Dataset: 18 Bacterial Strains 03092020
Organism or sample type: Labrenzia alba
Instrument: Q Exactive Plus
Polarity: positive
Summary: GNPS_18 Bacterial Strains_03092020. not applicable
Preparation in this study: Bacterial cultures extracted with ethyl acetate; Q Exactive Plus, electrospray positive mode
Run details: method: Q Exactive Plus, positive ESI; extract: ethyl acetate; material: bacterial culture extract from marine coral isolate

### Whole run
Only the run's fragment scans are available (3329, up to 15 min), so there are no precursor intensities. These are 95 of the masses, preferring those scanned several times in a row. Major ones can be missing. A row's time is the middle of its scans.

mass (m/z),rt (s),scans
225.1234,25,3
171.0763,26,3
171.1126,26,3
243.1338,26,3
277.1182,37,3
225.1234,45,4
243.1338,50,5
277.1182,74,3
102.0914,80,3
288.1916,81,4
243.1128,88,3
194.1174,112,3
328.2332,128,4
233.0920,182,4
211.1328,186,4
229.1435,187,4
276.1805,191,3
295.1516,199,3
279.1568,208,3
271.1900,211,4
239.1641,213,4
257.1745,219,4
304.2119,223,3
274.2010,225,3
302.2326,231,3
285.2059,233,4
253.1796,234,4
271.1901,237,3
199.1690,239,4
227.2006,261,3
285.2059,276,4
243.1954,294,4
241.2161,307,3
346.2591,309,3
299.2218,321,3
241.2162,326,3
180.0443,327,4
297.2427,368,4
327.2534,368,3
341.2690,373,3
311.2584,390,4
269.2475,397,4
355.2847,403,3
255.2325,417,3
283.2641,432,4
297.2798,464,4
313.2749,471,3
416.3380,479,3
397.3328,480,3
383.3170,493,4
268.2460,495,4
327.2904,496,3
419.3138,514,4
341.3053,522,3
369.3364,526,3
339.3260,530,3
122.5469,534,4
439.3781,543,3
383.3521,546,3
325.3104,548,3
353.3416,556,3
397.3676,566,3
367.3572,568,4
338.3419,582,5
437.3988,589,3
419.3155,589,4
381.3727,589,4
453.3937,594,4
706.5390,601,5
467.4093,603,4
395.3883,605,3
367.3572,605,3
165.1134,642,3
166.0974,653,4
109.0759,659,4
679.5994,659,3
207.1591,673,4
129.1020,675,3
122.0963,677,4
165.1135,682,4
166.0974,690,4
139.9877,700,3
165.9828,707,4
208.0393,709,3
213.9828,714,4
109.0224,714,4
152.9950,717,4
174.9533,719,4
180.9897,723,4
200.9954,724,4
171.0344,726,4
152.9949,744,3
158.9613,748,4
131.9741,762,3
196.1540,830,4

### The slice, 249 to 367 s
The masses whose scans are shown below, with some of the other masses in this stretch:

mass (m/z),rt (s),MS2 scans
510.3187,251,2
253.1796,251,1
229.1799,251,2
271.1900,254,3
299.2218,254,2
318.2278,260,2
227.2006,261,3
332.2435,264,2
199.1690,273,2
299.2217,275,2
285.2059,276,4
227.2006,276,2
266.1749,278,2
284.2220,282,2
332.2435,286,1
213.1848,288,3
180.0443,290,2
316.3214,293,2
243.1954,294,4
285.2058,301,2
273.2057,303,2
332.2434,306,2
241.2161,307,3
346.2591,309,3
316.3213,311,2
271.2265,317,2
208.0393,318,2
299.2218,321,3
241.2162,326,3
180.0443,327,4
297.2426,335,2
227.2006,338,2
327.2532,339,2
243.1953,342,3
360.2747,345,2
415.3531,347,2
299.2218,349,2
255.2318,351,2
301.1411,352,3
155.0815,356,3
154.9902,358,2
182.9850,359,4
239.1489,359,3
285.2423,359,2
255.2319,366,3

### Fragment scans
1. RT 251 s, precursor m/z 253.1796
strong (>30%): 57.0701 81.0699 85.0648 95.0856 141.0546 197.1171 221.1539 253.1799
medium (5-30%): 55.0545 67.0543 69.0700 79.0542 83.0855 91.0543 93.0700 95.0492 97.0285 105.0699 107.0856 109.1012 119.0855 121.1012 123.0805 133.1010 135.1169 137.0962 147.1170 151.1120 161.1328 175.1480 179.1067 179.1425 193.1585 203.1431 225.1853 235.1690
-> Composition C15H25O3+; not identified further. Estimated probability 1.00.
Fragment ions:
- 55.0545: C4H7+ (C11H18O3 lost)
- 57.0701: C4H9+ (C11H16O3 lost)
- 67.0543: C5H7+ (C10H18O3 lost)
- 69.0700: C5H9+ (C10H16O3 lost)
- 79.0542: C6H7+ (C9H18O3 lost)
- 81.0699: C6H9+ (C9H16O3 lost)
- 83.0855: C6H11+ (C9H14O3 lost)
- 85.0648: C5H9O+ (C10H16O2 lost)
- 91.0543: C7H7+ (C8H18O3 lost)
- 93.0700: C7H9+ (C8H16O3 lost)
- 95.0492: C6H7O+ (C9H18O2 lost)
- 95.0856: C7H11+ (C8H14O3 lost)
- 97.0285: C5H5O2+ (C10H20O lost)
- 105.0699: C8H9+ (C7H16O3 lost)
- 107.0856: C8H11+ (C7H14O3 lost)
- 109.1012: C8H13+ (C7H12O3 lost)
- 119.0855: C9H11+ (C6H14O3 lost)
- 123.0805: C8H11O+ (C7H14O2 lost)
- 133.1010: C10H13+ (C5H12O3 lost)
- 135.1169: C10H15+ (C5H10O3 lost)
- 137.0962: C9H13O+ (C6H12O2 lost)
- 141.0546: C7H9O3+ (C8H16 lost)
- 147.1170: C11H15+ (C4H10O3 lost)
- 151.1120: C10H15O+ (C5H10O2 lost)
- 161.1328: C12H17+ (C3H8O3 lost)
- 175.1480: C13H19+ (C2H6O3 lost)
- 179.1067: C11H15O2+ (C4H10O lost)
- 179.1425: C12H19O+ (C3H6O2 lost)
- 193.1585: C13H21O+ (C2H4O2 lost)
- 197.1171: C11H17O3+ (C4H8 lost)
- 203.1431: C14H19O+
- 221.1539: C14H21O2+ (CH4O lost)
- 225.1853: C14H25O2+ (CO lost)
- 235.1690: C15H23O2+ (H2O lost)
- 253.1799: C15H25O3+ precursor

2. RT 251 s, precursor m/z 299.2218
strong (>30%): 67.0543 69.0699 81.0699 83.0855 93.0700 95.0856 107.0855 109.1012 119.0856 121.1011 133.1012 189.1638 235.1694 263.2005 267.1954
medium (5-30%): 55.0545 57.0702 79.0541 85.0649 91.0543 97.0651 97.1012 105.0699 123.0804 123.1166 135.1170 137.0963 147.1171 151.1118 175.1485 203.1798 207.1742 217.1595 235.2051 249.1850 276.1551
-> Composition C17H31O4+; not identified further. Estimated probability 1.00.
Fragment ions:
- 55.0545: C4H7+
- 57.0702: C4H9+
- 67.0543: C5H7+
- 69.0699: C5H9+
- 79.0541: C6H7+
- 81.0699: C6H9+
- 83.0855: C6H11+
- 85.0649: C5H9O+
- 91.0543: C7H7+
- 93.0700: C7H9+
- 95.0856: C7H11+
- 97.0651: C6H9O+
- 97.1012: C7H13+
- 105.0699: C8H9+
- 107.0855: C8H11+ (C9H20O4 lost)
- 109.1012: C8H13+ (C9H18O4 lost)
- 119.0856: C9H11+
- 123.0804: C8H11O+ (C9H20O3 lost)
- 123.1166: C9H15+ (C8H16O4 lost)
- 133.1012: C10H13+
- 135.1170: C10H15+ (C7H16O4 lost)
- 137.0963: C9H13O+ (C8H18O3 lost)
- 147.1171: C11H15+
- 151.1118: C10H15O+ (C7H16O3 lost)
- 189.1638: C14H21+
- 203.1798: C15H23+
- 207.1742: C14H23O+ (C3H8O3 lost)
- 217.1595: C15H21O+
- 235.1694: C15H23O2+
- 235.2051: C16H27O+ (CH2O2 + H2O lost)
- 249.1850: C16H25O2+
- 263.2005: C17H27O2+ (2 H2O lost)
- 267.1954: C16H27O3+ (CH4O lost)

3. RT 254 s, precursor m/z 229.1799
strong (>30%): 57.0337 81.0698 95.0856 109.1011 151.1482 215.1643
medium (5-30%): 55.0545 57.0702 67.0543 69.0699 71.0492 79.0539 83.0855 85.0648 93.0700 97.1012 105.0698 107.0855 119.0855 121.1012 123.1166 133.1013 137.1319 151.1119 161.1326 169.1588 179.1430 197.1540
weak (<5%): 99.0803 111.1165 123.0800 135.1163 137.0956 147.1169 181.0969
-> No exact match. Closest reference: FA 18:1;O2 ([M+H-H2O]+ 297.2424), shifted by -68.0626 (-C5H8). Ion formula C13H25O3+. Treat the relationship as a lead only.
Fragment ions:
- 55.0545: C4H7+ (C9H18O3 lost)
- 57.0337: C3H5O+ (C10H20O2 lost)
- 57.0702: C4H9+ (C9H16O3 lost)
- 67.0543: C5H7+ (C8H18O3 lost)
- 69.0699: C5H9+ (C8H16O3 lost)
- 71.0492: C4H7O+ (C9H18O2 lost)
- 79.0539: C6H7+
- 81.0698: C6H9+ (C7H16O3 lost)
- 83.0855: C6H11+ (C7H14O3 lost)
- 85.0648: C5H9O+ (C8H16O2 lost)
- 93.0700: C7H9+
- 95.0856: C7H11+ (C6H14O3 lost)
- 97.1012: C7H13+ (C6H12O3 lost)
- 105.0698: C8H9+
- 107.0855: C8H11+
- 109.1011: C8H13+ (C5H12O3 lost)
- 111.1165: C8H15+ (C5H10O3 lost)
- 119.0855: C9H11+
- 123.1166: C9H15+ (C4H10O3 lost)
- 133.1013: C10H13+
- 135.1163: C10H15+
- 137.1319: C10H17+ (C3H8O3 lost)
- 147.1169: C11H15+
- 151.1482: C11H19+ (C2H6O3 lost)
- 161.1326: C12H17+

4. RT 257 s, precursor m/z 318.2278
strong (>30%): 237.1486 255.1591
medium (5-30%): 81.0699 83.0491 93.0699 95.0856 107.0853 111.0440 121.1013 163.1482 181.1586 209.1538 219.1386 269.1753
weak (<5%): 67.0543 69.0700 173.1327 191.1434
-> Likely formula C16H28O5 ([M+NH4]+, ion C16H32NO5+). Estimated probability 0.98.
Fragment ions:
- 67.0543: C5H7+
- 69.0700: C5H9+
- 81.0699: C6H9+
- 83.0491: C5H7O+
- 93.0699: C7H9+
- 95.0856: C7H11+
- 107.0853: C8H11+
- 111.0440: C6H7O2+
- 163.1482: C12H19+
- 173.1327: C13H17+
- 181.1586: C12H21O+ (C4H11NO4 lost)
- 191.1434: C13H19O+
- 209.1538: C13H21O2+
- 219.1386: C14H19O2+
- 237.1486: C14H21O3+
- 255.1591: C14H23O4+
- 269.1753: C15H25O4+

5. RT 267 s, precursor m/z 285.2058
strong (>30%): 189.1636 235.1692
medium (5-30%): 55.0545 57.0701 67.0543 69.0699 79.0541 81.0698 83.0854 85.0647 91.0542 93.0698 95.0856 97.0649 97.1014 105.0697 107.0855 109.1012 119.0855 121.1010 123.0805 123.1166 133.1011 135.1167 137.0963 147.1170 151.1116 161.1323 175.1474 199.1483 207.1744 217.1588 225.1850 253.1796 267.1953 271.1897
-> Likely formula C16H28O4 ([M+H]+, ion C16H29O4+). Estimated probability 0.88.
Fragment ions:
- 55.0545: C4H7+
- 57.0701: C4H9+
- 67.0543: C5H7+
- 69.0699: C5H9+
- 79.0541: C6H7+
- 81.0698: C6H9+
- 83.0854: C6H11+
- 85.0647: C5H9O+
- 91.0542: C7H7+
- 93.0698: C7H9+ (C9H20O4 lost)
- 95.0856: C7H11+ (C9H18O4 lost)
- 97.0649: C6H9O+ (C10H20O3 lost)
- 97.1014: C7H13+ (C9H16O4 lost)
- 105.0697: C8H9+
- 107.0855: C8H11+ (C8H18O4 lost)
- 109.1012: C8H13+ (C8H16O4 lost)
- 119.0855: C9H11+
- 123.0805: C8H11O+ (C8H18O3 lost)
- 123.1166: C9H15+ (C7H14O4 lost)
- 133.1011: C10H13+
- 135.1167: C10H15+ (C6H14O4 lost)
- 137.0963: C9H13O+ (C7H16O3 lost)
- 147.1170: C11H15+
- 151.1116: C10H15O+ (C6H14O3 lost)
- 175.1474: C13H19+
- 189.1636: C14H21+
- 199.1483: C15H19+
- 207.1744: C14H23O+ (C2H6O3 lost)
- 217.1588: C15H21O+
- 225.1850: C14H25O2+ (C2H4O2 lost)
- 235.1692: C15H23O2+
- 253.1796: C15H25O3+ (CH4O lost)
- 267.1953: C16H27O3+ (H2O lost)
- 271.1897: C15H27O4+ (CH2 lost)

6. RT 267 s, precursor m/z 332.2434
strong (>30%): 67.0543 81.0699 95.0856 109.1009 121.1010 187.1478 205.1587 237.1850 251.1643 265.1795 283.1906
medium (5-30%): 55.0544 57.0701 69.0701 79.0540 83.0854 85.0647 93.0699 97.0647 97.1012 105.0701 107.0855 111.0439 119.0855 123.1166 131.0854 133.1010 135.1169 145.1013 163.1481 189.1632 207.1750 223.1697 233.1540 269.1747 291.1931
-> Likely formula C17H30O5 ([M+NH4]+, ion C17H34NO5+). Estimated probability 0.96.
Fragment ions:
- 55.0544: C4H7+
- 57.0701: C4H9+
- 67.0543: C5H7+
- 69.0701: C5H9+
- 79.0540: C6H7+
- 81.0699: C6H9+
- 83.0854: C6H11+
- 85.0647: C5H9O+
- 93.0699: C7H9+
- 95.0856: C7H11+
- 97.0647: C6H9O+
- 97.1012: C7H13+
- 105.0701: C8H9+
- 107.0855: C8H11+
- 109.1009: C8H13+
- 111.0439: C6H7O2+
- 119.0855: C9H11+
- 123.1166: C9H15+
- 131.0854: C10H11+
- 133.1010: C10H13+
- 135.1169: C10H15+
- 145.1013: C11H13+
- 163.1481: C12H19+
- 187.1478: C14H19+
- 189.1632: C14H21+
- 205.1587: C14H21O+
- 207.1750: C14H23O+
- 223.1697: C14H23O2+
- 233.1540: C15H21O2+
- 237.1850: C15H25O2+
- 251.1643: C15H23O3+
- 265.1795: C16H25O3+
- 269.1747: C15H25O4+
- 283.1906: C16H27O4+

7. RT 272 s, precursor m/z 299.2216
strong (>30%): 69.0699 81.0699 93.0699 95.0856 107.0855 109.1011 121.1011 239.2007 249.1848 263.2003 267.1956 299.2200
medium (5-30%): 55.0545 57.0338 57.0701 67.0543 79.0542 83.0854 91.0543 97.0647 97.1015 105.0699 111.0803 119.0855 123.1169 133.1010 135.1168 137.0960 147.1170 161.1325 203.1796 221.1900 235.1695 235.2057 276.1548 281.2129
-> Level 4: C17H30O4 | [M+H]+.
Fragment ions:
- 55.0545: C4H7+
- 57.0338: C3H5O+
- 57.0701: C4H9+
- 67.0543: C5H7+
- 69.0699: C5H9+
- 79.0542: C6H7+
- 81.0699: C6H9+
- 83.0854: C6H11+
- 91.0543: C7H7+
- 93.0699: C7H9+
- 95.0856: C7H11+
- 97.0647: C6H9O+
- 97.1015: C7H13+
- 105.0699: C8H9+
- 107.0855: C8H11+ (C9H20O4 lost)
- 109.1011: C8H13+ (C9H18O4 lost)
- 111.0803: C7H11O+ (C10H20O3 lost)
- 119.0855: C9H11+
- 123.1169: C9H15+ (C8H16O4 lost)
- 133.1010: C10H13+
- 135.1168: C10H15+ (C7H16O4 lost)
- 137.0960: C9H13O+ (C8H18O3 lost)
- 147.1170: C11H15+
- 161.1325: C12H17+
- 203.1796: C15H23+
- 221.1900: C15H25O+ (C2H6O3 lost)
- 235.1695: C15H23O2+
- 235.2057: C16H27O+ (CH2O2 + H2O lost)
- 239.2007: C15H27O2+ (C2H4O2 lost)
- 249.1848: C16H25O2+
- 263.2003: C17H27O2+ (2 H2O lost)
- 267.1956: C16H27O3+ (CH4O lost)
- 299.2200: C17H31O4+ precursor

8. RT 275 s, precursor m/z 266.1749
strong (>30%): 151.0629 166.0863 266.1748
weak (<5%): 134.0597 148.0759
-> Likely formula C15H23NO3 ([M+H]+, ion C15H24NO3+). Estimated probability 1.00.
Candidates for C15H23NO3 [M+H]+, with the chance of each:
- 2-butoxyethyl 4-(dimethylamino)benzoate, CCCCOCCOC(=O)c1ccc(N(C)C)cc1, p=46%
- 6-hydroxyhexyl 4-(dimethylamino)benzoate, CN(C)c1ccc(C(=O)OCCCCCCO)cc1, p=23%
- not listed, p=31%
Fragment ions:
- 134.0597: C8H8NO+ (C7H16O2 lost)
- 148.0759: C9H10NO+ (C6H14O2 lost)
- 151.0629: C8H9NO2+•
- 166.0863: C9H12NO2+ (C6H12O lost)
- 266.1748: C15H24NO3+ precursor

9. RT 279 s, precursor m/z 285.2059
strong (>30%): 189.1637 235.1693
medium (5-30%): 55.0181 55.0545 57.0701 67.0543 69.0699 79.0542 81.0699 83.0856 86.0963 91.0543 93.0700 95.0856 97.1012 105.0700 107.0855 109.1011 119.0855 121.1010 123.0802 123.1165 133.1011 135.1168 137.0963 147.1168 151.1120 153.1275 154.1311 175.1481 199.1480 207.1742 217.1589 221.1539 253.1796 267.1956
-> Likely formula C16H28O4 ([M+H]+, ion C16H29O4+). Estimated probability 0.84.
Fragment ions:
- 55.0181: C3H3O+
- 55.0545: C4H7+
- 57.0701: C4H9+
- 67.0543: C5H7+
- 69.0699: C5H9+
- 79.0542: C6H7+
- 81.0699: C6H9+
- 83.0856: C6H11+
- 91.0543: C7H7+
- 93.0700: C7H9+ (C9H20O4 lost)
- 95.0856: C7H11+ (C9H18O4 lost)
- 97.1012: C7H13+ (C9H16O4 lost)
- 105.0700: C8H9+
- 107.0855: C8H11+ (C8H18O4 lost)
- 109.1011: C8H13+ (C8H16O4 lost)
- 119.0855: C9H11+
- 123.0802: C8H11O+ (C8H18O3 lost)
- 123.1165: C9H15+ (C7H14O4 lost)
- 133.1011: C10H13+
- 135.1168: C10H15+ (C6H14O4 lost)
- 137.0963: C9H13O+ (C7H16O3 lost)
- 147.1168: C11H15+
- 151.1120: C10H15O+ (C6H14O3 lost)
- 153.1275: C10H17O+ (C6H12O3 lost)
- 175.1481: C13H19+
- 189.1637: C14H21+
- 199.1480: C15H19+
- 207.1742: C14H23O+ (C2H6O3 lost)
- 217.1589: C15H21O+
- 221.1539: C14H21O2+
- 235.1693: C15H23O2+
- 253.1796: C15H25O3+ (CH4O lost)
- 267.1956: C16H27O3+ (H2O lost)

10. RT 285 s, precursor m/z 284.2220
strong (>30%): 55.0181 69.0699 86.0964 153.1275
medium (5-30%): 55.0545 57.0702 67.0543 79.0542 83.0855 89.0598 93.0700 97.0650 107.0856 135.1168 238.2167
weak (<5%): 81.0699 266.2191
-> Likely formula C16H29NO3 ([M+H]+, ion C16H30NO3+). Estimated probability 0.97.
Fragment ions:
- 55.0181: C3H3O+
- 55.0545: C4H7+
- 57.0702: C4H9+
- 67.0543: C5H7+
- 69.0699: C5H9+
- 79.0542: C6H7+
- 81.0699: C6H9+
- 83.0855: C6H11+
- 86.0964: C5H12N+ (C11H18O3 lost)
- 93.0700: C7H9+ (C9H21NO3 lost)
- 97.0650: C6H9O+ (C10H21NO2 lost)
- 107.0856: C8H11+ (C8H19NO3 lost)
- 135.1168: C10H15+ (C6H15NO3 lost)
- 153.1275: C10H17O+ (C6H13NO2 lost)
- 238.2167: C15H28NO+ (CH2O2 lost)

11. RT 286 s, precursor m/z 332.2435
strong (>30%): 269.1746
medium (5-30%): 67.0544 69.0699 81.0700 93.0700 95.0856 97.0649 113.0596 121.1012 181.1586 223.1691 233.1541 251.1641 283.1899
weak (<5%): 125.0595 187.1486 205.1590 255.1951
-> Likely formula C17H30O5 ([M+NH4]+, ion C17H34NO5+). Estimated probability 0.97.
Fragment ions:
- 67.0544: C5H7+
- 69.0699: C5H9+
- 81.0700: C6H9+
- 93.0700: C7H9+
- 95.0856: C7H11+
- 97.0649: C6H9O+
- 113.0596: C6H9O2+
- 125.0595: C7H9O2+
- 181.1586: C12H21O+ (C5H13NO4 lost)
- 187.1486: C14H19+
- 205.1590: C14H21O+
- 223.1691: C14H23O2+
- 233.1541: C15H21O2+
- 251.1641: C15H23O3+
- 255.1951: C15H27O3+ (C2H7NO2 lost)
- 269.1746: C15H25O4+
- 283.1899: C16H27O4+

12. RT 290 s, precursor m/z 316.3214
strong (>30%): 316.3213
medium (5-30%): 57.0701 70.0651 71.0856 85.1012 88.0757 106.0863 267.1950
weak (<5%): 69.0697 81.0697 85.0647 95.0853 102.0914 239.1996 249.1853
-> Composition C19H42NO2+; not identified further. Estimated probability 1.00.
Fragment ions:
- 57.0701: C4H9+
- 69.0697: C5H9+
- 71.0856: C5H11+
- 81.0697: C6H9+
- 85.0647: C5H9O+
- 85.1012: C6H13+
- 95.0853: C7H11+
- 316.3213: C19H42NO2+ precursor

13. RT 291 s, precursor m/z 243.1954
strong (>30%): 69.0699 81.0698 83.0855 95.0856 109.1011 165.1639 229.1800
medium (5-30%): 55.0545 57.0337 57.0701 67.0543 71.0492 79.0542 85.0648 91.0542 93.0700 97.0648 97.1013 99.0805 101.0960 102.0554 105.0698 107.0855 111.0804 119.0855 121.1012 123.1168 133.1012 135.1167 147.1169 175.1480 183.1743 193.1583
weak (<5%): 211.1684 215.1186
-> Likely formula C14H26O3 ([M+H]+, ion C14H27O3+). Estimated probability 0.98.
Candidates for C14H26O3 [M+H]+, with the chance of each:
- methyl 11-oxotridecanoate, CCC(=O)CCCCCCCCCC(=O)OC, p=14%
- not listed, p=86%
Fragment ions:
- 55.0545: C4H7+ (C10H20O3 lost)
- 57.0337: C3H5O+ (C11H22O2 lost)
- 57.0701: C4H9+ (C10H18O3 lost)
- 67.0543: C5H7+ (C9H20O3 lost)
- 69.0699: C5H9+ (C9H18O3 lost)
- 71.0492: C4H7O+ (C10H20O2 lost)
- 79.0542: C6H7+
- 81.0698: C6H9+ (C8H18O3 lost)
- 83.0855: C6H11+ (C8H16O3 lost)
- 85.0648: C5H9O+ (C9H18O2 lost)
- 91.0542: C7H7+
- 93.0700: C7H9+
- 95.0856: C7H11+ (C7H16O3 lost)
- 97.0648: C6H9O+ (C8H18O2 lost)
- 97.1013: C7H13+ (C7H14O3 lost)
- 99.0805: C6H11O+ (C8H16O2 lost)
- 101.0960: C6H13O+ (C8H14O2 lost)
- 105.0698: C8H9+
- 107.0855: C8H11+
- 109.1011: C8H13+ (C6H14O3 lost)
- 111.0804: C7H11O+ (C7H16O2 lost)
- 119.0855: C9H11+
- 123.1168: C9H15+ (C5H12O3 lost)
- 133.1012: C10H13+
- 147.1169: C11H15+
- 165.1639: C12H21+ (C2H6O3 lost)
- 175.1480: C13H19+
- 183.1743: C12H23O+ (C2H4O2 lost)
- 193.1583: C13H21O+
- 211.1684: C13H23O2+ (CH4O lost)
- 229.1800: C13H25O3+ (CH2 lost)

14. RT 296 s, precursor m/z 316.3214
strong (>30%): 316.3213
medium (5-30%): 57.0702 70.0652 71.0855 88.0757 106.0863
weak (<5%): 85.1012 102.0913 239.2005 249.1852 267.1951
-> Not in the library, but it fragments like 2,2'-(Tetradecylimino)diethanol (CCCCCCCCCCCCCCN(CCO)CCO) offset by +14.0157 = +CH2. Likely C19H41NO2, observed as [M+H]+. Most simply one more CH2 (methylated form or homolog), position undetermined. The formula is firmer than the structure.
Fragment ions:
- 57.0702: C4H9+
- 70.0652: C4H8N+
- 71.0855: C5H11+
- 85.1012: C6H13+
- 88.0757: C4H10NO+
- 102.0913: C5H12NO+
- 106.0863: C4H12NO2+
- 316.3213: C19H42NO2+ precursor

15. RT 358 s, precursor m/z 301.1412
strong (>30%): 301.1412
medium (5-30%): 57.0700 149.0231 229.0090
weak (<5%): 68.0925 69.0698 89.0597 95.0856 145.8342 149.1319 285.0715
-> Likely formula C16H22O4 ([M+Na]+, ion C16H22NaO4+). Estimated probability 0.94.
Fragment ions:
- 57.0700: C4H9+
- 69.0698: C5H9+
- 95.0856: C7H11+
- 149.0231: C8H5O3+ (C8H17NaO lost)
- 149.1319: C11H17+ (C5H5NaO4 lost)
- 301.1412: C16H22NaO4+ precursor

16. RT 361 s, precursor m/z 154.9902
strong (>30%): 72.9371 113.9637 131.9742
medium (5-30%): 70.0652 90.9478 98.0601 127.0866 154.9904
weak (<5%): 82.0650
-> Likely inorganic or metal-containing ion. Estimated probability 0.80.

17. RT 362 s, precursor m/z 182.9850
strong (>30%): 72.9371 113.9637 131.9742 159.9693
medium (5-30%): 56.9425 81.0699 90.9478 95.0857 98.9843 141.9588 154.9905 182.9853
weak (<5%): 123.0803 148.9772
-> Likely inorganic or metal-containing ion. A better scan would help confirm this. Estimated probability 0.78.

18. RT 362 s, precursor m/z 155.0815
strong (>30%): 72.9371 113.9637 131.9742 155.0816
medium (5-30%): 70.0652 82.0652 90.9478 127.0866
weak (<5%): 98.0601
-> Composition C7H11N2O2+; not identified further. Some main peaks are unassigned, so the spectrum may be mixed.

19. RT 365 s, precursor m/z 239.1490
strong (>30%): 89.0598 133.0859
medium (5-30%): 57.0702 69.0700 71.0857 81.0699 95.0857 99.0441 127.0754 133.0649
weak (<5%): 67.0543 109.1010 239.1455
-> Likely pentaethylene glycol, OCCOCCOCCOCCOCCO (C10H22O6, [M+H]+). Estimated probability 0.85.
Candidates for C10H22O6 [M+H]+, with the chance of each:
- pentaethylene glycol, OCCOCCOCCOCCOCCO, p=85%
- not listed, p=15%
Fragment ions:
- 57.0702: C4H9+ (C6H14O6 lost)
- 67.0543: C5H7+
- 69.0700: C5H9+
- 71.0857: C5H11+ (C5H12O6 lost)
- 81.0699: C6H9+
- 89.0598: C4H9O2+ (C6H14O4 lost)
- 95.0857: C7H11+
- 99.0441: C5H7O2+
- 109.1010: C8H13+
- 127.0754: C7H11O2+
- 133.0859: C6H13O3+ (C4H10O3 lost)

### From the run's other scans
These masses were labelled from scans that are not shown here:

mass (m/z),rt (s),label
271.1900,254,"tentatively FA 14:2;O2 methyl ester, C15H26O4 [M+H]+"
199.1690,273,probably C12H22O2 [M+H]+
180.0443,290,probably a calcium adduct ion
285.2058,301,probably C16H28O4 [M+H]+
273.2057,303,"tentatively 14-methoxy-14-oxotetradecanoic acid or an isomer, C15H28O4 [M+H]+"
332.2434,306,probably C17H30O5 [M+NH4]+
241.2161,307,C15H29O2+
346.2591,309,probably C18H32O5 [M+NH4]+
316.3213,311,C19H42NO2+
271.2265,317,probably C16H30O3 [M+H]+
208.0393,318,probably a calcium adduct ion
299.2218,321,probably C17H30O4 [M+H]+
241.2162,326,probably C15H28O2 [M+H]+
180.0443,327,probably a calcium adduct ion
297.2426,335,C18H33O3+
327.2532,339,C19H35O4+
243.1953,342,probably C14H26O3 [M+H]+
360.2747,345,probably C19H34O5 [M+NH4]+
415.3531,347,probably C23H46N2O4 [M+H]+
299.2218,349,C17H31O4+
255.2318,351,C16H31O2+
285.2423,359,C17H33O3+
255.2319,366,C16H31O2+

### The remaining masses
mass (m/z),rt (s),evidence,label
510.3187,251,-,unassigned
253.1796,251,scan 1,C15H25O3+
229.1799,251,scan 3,C13H25O3+
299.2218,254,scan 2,C17H31O4+
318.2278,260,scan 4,probably C16H28O5 [M+NH4]+
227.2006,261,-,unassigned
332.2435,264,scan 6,probably C17H30O5 [M+NH4]+
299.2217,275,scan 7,probably C17H30O4 [M+H]+
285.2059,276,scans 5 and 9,probably C16H28O4 [M+H]+
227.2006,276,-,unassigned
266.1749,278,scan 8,probably C15H23NO3 [M+H]+
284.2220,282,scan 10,probably C16H29NO3 [M+H]+
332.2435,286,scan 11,probably C17H30O5 [M+NH4]+
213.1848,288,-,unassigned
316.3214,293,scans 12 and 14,probably C19H41NO2 [M+H]+
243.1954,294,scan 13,probably C14H26O3 [M+H]+
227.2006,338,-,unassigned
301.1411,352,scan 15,probably C16H22O4 [M+Na]+
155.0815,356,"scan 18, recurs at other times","probably C7H11N2O2+ (the spectrum may be mixed) (perhaps background, or a peak's tail)"
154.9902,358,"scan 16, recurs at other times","probably an inorganic or metal-containing ion (perhaps background, or a peak's tail)"
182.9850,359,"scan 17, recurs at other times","probably an inorganic or metal-containing ion (perhaps background, or a peak's tail)"
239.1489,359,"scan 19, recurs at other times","likely pentaethylene glycol, C10H22O6 [M+H]+, usually a lab contaminant (perhaps background, or a peak's tail)"